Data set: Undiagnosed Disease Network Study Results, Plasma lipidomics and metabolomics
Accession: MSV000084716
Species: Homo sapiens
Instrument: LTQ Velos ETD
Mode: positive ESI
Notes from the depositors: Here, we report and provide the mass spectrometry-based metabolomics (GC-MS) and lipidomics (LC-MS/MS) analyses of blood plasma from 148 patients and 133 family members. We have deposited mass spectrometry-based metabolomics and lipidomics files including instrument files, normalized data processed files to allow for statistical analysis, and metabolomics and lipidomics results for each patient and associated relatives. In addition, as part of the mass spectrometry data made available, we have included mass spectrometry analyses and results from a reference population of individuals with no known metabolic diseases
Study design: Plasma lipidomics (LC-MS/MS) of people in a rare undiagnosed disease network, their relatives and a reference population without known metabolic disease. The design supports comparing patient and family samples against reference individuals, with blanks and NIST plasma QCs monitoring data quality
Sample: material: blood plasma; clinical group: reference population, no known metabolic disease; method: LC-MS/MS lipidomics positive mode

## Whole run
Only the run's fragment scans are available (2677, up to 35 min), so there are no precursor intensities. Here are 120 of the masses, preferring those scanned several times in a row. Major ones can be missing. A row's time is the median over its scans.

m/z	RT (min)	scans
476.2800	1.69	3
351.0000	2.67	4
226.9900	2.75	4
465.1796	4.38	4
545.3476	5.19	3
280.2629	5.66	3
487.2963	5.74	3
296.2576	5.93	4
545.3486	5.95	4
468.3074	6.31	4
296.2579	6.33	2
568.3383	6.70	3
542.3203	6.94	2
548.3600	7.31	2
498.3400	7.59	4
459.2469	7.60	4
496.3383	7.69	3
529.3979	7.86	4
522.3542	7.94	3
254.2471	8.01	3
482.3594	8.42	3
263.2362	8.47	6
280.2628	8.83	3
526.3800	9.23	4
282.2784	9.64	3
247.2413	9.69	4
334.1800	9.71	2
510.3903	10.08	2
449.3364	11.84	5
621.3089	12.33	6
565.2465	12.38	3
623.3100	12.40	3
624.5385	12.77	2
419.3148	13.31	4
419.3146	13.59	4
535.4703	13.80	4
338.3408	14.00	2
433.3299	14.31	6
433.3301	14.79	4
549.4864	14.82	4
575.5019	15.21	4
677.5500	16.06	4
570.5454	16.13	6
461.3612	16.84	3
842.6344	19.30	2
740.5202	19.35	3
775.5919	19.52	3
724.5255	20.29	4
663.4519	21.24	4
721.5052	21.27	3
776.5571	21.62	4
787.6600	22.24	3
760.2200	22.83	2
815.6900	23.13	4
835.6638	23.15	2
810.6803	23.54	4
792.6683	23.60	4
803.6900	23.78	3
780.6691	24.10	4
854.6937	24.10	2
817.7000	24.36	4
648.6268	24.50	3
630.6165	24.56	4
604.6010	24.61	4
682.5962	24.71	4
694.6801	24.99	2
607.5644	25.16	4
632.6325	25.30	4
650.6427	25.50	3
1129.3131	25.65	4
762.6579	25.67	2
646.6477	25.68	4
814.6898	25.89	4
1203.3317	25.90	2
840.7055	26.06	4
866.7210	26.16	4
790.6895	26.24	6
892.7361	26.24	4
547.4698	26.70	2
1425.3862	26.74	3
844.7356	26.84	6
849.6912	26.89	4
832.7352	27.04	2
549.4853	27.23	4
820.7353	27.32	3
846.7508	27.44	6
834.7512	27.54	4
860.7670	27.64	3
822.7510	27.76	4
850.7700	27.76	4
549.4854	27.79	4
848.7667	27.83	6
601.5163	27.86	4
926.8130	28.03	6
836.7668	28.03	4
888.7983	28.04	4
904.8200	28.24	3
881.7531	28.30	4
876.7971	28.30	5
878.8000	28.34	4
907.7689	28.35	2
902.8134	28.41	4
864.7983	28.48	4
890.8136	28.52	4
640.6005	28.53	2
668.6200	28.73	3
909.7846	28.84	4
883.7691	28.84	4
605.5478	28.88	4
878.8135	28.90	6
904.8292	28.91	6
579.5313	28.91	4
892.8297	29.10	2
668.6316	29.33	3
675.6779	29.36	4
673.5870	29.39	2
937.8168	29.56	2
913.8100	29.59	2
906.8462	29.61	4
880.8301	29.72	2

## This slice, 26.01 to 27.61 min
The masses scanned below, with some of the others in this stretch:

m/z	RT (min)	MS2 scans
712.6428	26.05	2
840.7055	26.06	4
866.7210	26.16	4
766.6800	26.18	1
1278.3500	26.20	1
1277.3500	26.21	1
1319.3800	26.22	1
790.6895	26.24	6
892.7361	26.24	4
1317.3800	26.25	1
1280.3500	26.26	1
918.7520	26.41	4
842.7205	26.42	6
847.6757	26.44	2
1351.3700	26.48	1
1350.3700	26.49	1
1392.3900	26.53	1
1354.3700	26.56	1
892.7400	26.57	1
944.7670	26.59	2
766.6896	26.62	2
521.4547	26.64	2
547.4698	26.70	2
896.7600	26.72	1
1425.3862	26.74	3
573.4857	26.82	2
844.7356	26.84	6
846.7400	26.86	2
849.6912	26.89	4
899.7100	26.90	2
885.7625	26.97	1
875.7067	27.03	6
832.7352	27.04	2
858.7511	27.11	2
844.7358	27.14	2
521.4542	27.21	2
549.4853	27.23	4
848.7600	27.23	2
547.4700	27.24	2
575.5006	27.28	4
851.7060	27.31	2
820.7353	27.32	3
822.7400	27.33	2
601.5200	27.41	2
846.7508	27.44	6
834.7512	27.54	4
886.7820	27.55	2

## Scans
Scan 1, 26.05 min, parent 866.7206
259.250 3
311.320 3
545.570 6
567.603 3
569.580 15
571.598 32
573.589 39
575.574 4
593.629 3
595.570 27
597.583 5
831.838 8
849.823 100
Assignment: Tentative composition C55H96NO6+. A better scan would help confirm this. Some main peaks are unassigned, so the spectrum may be mixed.

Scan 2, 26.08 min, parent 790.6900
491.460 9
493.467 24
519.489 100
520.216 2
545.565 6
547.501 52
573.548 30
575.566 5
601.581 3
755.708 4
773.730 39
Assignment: Ion formula C49H92NO6+; adduct and structure open. A better scan would help confirm this.

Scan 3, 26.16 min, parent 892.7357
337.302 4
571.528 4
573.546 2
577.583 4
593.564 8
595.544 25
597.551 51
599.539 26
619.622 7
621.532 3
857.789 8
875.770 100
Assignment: Tentative composition C57H98NO6+.

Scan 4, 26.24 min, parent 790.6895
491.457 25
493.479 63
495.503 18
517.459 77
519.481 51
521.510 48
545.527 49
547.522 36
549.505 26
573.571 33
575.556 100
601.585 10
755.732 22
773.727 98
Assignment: Ion formula C49H92NO6+; adduct and structure open. A better scan would help confirm this.

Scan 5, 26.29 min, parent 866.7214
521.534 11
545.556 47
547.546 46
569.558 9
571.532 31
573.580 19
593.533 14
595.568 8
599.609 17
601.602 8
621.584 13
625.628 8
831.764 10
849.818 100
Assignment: Tentative composition C55H96NO6+.

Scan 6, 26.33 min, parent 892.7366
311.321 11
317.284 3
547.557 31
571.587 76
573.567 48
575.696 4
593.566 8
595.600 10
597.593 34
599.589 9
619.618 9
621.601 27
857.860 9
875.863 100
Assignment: Tentative composition C57H98NO6+.

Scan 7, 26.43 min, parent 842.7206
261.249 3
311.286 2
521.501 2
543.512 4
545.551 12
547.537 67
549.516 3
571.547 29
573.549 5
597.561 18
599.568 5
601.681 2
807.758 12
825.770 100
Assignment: Tentative composition C53H96NO6+.

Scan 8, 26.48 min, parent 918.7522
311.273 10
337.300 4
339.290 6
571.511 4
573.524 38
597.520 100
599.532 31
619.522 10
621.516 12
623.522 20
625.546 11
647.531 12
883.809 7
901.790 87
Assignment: Ion formula C59H100NO6+; adduct and structure open.

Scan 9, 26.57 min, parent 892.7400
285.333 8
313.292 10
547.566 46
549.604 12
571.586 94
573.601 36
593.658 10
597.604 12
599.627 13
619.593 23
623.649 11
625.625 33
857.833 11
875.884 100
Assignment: Tentative composition C57H98NO6+. A better scan would help confirm this.

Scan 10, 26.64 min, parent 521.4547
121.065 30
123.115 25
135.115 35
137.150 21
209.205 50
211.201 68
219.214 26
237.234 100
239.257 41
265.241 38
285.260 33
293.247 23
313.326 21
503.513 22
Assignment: Tentative composition C33H61O4+.

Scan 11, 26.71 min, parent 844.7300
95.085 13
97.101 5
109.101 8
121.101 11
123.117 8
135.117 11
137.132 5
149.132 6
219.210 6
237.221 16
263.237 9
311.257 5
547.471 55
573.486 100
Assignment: Low-mass fragments fit 149.132 C11H17+, 135.117 C10H15+, 123.117 C9H15+, 121.101 C9H13+, 109.101 C8H13+, 95.085 C7H11+.

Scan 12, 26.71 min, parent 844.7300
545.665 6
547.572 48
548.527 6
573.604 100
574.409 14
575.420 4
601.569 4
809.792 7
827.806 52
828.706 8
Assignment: Tentative composition C53H96NO6+. What was isolated is the M+2 isotope of that ion.

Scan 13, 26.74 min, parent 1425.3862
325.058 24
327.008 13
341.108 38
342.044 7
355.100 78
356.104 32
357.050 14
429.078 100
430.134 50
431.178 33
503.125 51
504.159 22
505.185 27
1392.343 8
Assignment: Likely siloxane background ion. A better scan would help confirm this.

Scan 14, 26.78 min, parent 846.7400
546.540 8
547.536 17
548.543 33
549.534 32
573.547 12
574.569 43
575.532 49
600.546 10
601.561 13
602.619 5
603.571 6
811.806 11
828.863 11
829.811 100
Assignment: Tentative composition C53H98NO6+. What was isolated is the M+2 isotope of that ion.

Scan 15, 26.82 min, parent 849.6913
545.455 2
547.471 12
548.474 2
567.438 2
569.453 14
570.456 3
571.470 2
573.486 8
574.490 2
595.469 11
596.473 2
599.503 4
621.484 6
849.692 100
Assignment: Tentative composition C53H94NaO6+.
Assigned peaks:
  547.471: C35H63O4+
  621.484: C39H66NaO4+
  849.692: precursor

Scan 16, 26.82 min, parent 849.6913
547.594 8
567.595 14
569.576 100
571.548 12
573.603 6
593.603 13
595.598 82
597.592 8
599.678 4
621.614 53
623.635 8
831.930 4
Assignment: Ion formula C53H94NaO6+; adduct and structure open. Likely class: Glycerolipids. A better scan would help confirm this.
Assigned peaks:
  593.603: C43H77+
  595.598: C39H79O3+
  597.592: C40H78NaO+
  621.614: C41H81O3+

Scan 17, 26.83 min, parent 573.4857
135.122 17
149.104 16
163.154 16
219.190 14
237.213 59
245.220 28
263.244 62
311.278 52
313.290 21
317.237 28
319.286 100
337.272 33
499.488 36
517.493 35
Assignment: Tentative composition C37H65O4+.

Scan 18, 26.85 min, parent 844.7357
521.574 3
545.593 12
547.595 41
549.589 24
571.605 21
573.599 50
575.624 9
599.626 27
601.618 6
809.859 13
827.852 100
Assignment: Tentative composition C53H98NO6+. A better scan would help confirm this.

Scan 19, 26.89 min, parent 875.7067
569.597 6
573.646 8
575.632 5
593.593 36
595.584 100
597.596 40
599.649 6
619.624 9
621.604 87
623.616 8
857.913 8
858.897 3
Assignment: Ion formula C55H96NaO6+; adduct and structure open. A better scan would help confirm this.

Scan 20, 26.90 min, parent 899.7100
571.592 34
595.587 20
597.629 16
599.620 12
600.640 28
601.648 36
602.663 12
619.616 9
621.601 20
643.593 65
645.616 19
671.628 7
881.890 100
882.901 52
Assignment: Ion formula C57H96NaO6+; adduct and structure open. A better scan would help confirm this.

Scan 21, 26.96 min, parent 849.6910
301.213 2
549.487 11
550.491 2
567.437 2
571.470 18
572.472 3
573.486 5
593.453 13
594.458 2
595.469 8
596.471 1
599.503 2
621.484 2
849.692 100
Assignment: Tentative composition C53H94NaO6+.
Assigned peaks:
  301.213: C18H30NaO2+
  593.453: C37H62NaO4+
  621.484: C39H66NaO4+
  849.692: precursor

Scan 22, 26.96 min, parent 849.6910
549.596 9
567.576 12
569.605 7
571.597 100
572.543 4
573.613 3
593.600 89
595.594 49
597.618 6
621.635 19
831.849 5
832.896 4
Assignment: Ion formula C53H94NaO6+; adduct and structure open. A better scan would help confirm this.

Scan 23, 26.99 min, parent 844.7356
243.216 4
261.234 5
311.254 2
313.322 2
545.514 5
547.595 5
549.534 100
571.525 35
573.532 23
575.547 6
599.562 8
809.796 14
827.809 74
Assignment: Ion formula C53H98NO6+; adduct and structure open. A better scan would help confirm this.

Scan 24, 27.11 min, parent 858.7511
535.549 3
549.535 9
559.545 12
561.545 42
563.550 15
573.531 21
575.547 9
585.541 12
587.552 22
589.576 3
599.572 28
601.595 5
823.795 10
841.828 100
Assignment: Tentative composition C54H100NO6+.

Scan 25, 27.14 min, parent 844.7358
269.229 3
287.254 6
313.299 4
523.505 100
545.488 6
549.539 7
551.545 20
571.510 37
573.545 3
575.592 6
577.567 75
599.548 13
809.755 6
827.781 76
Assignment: Ion C53H98NO6+, likely [M+NH4]+ of C53H94O6; structure open. Likely class: Glycerolipids. A better scan would help confirm this.
Assigned peaks:
  523.505: C34H67O3+
  549.539: C40H69+
  571.510: C38H67O3+
  577.567: C42H73+

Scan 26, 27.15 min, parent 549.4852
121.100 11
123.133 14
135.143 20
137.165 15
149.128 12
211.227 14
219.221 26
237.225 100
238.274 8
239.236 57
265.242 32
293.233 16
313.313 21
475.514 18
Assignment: Tentative composition C35H65O4+.

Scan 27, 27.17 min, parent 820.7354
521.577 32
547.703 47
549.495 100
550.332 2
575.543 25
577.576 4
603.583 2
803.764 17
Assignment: Tentative composition C51H98NO6+.

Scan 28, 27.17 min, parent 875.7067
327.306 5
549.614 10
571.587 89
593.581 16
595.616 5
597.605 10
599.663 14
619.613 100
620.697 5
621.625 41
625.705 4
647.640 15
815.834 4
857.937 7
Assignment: Ion formula C55H96NaO6+; adduct and structure open. A better scan would help confirm this.

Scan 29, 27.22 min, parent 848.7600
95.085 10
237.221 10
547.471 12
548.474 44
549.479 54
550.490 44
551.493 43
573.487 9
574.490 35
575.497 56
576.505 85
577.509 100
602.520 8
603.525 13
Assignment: Tentative composition C53H100NO6+. What was isolated is the M+2 isotope of that ion.

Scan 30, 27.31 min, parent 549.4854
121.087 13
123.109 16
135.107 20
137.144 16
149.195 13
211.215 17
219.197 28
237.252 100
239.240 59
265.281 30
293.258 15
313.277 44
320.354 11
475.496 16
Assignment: Ion formula C35H65O4+; adduct and structure open. A better scan would help confirm this.

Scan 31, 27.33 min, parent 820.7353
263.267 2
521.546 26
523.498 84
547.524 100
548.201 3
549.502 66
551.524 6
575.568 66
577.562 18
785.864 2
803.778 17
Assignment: Ion formula C51H98NO6+; adduct and structure open. A better scan would help confirm this.

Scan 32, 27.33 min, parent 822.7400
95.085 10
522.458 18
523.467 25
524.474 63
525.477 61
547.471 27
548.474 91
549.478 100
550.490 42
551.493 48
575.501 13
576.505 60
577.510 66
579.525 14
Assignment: Tentative composition C51H98NO6+. What was isolated is the M+2 isotope of that ion.

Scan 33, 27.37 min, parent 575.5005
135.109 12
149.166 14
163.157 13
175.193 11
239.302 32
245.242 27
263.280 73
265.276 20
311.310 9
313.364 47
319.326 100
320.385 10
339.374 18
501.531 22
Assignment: Ion formula C37H67O4+; adduct and structure open. A better scan would help confirm this.

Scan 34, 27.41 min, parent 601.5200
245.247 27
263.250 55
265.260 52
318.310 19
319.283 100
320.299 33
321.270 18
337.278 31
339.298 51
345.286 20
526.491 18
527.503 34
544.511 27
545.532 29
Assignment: Tentative composition C39H69O4+. A better scan would help confirm this.

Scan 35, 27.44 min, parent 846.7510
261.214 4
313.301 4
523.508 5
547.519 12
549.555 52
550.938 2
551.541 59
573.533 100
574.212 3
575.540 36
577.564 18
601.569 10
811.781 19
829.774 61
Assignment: Tentative composition C53H100NO6+.
Assigned peaks:
  523.508: C34H67O3+
  551.541: C39H69N+•
  575.540: C38H71O3+

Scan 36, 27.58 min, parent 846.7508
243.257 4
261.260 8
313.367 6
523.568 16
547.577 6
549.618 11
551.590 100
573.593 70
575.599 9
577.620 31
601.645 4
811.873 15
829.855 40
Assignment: Tentative composition C53H100NO6+. Some main peaks are unassigned, so the spectrum may be mixed.

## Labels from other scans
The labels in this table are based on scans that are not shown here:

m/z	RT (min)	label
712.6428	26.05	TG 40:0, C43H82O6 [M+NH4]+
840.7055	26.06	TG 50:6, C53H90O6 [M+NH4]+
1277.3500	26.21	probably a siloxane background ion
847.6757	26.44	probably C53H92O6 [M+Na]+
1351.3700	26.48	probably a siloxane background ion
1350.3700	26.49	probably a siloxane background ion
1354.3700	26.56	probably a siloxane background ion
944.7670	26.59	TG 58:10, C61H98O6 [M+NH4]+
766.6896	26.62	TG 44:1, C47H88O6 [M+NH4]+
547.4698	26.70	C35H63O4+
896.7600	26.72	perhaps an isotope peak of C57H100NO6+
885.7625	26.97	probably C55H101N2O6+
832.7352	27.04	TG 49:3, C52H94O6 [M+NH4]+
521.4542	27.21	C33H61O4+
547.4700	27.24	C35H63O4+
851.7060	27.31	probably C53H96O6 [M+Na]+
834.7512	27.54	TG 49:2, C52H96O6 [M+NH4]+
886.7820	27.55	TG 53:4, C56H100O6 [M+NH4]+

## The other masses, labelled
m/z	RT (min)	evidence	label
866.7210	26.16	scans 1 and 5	tentatively C55H96NO6+ (the spectrum may be mixed)
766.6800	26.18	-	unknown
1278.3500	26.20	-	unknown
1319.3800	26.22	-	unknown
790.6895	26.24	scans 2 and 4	probably C49H92NO6+
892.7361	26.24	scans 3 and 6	tentatively C57H98NO6+
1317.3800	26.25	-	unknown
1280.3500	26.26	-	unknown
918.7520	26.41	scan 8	probably C59H100NO6+
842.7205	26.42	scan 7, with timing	probably [M+NH4]+ of the molecule that gives 847.6757 (C53H92O6)
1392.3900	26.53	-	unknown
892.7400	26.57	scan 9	tentatively C57H98NO6+
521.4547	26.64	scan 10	tentatively C33H61O4+
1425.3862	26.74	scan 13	probably a siloxane background ion
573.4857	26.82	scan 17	tentatively C37H65O4+
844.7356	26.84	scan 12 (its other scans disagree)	perhaps an isotope peak of C53H96NO6+
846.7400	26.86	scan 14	perhaps an isotope peak of C53H98NO6+
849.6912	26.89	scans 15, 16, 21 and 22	tentatively C53H94NaO6+
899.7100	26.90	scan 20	probably C57H96NaO6+
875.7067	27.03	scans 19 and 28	probably C55H96NaO6+
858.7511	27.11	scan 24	tentatively C54H100NO6+
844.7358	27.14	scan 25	probably C53H94O6 [M+NH4]+
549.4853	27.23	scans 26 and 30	tentatively C35H65O4+
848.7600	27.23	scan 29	perhaps an isotope peak of C53H100NO6+
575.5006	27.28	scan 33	probably C37H67O4+
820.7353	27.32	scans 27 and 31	tentatively C51H98NO6+
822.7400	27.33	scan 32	perhaps an isotope peak of C51H98NO6+
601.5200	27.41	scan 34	tentatively C39H69O4+
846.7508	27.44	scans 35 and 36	tentatively C53H100NO6+

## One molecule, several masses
- At 26.44 min, 2 masses probably come from one molecule, C53H92O6: 847.6757 [M+Na]+ and 842.7205 [M+NH4]+.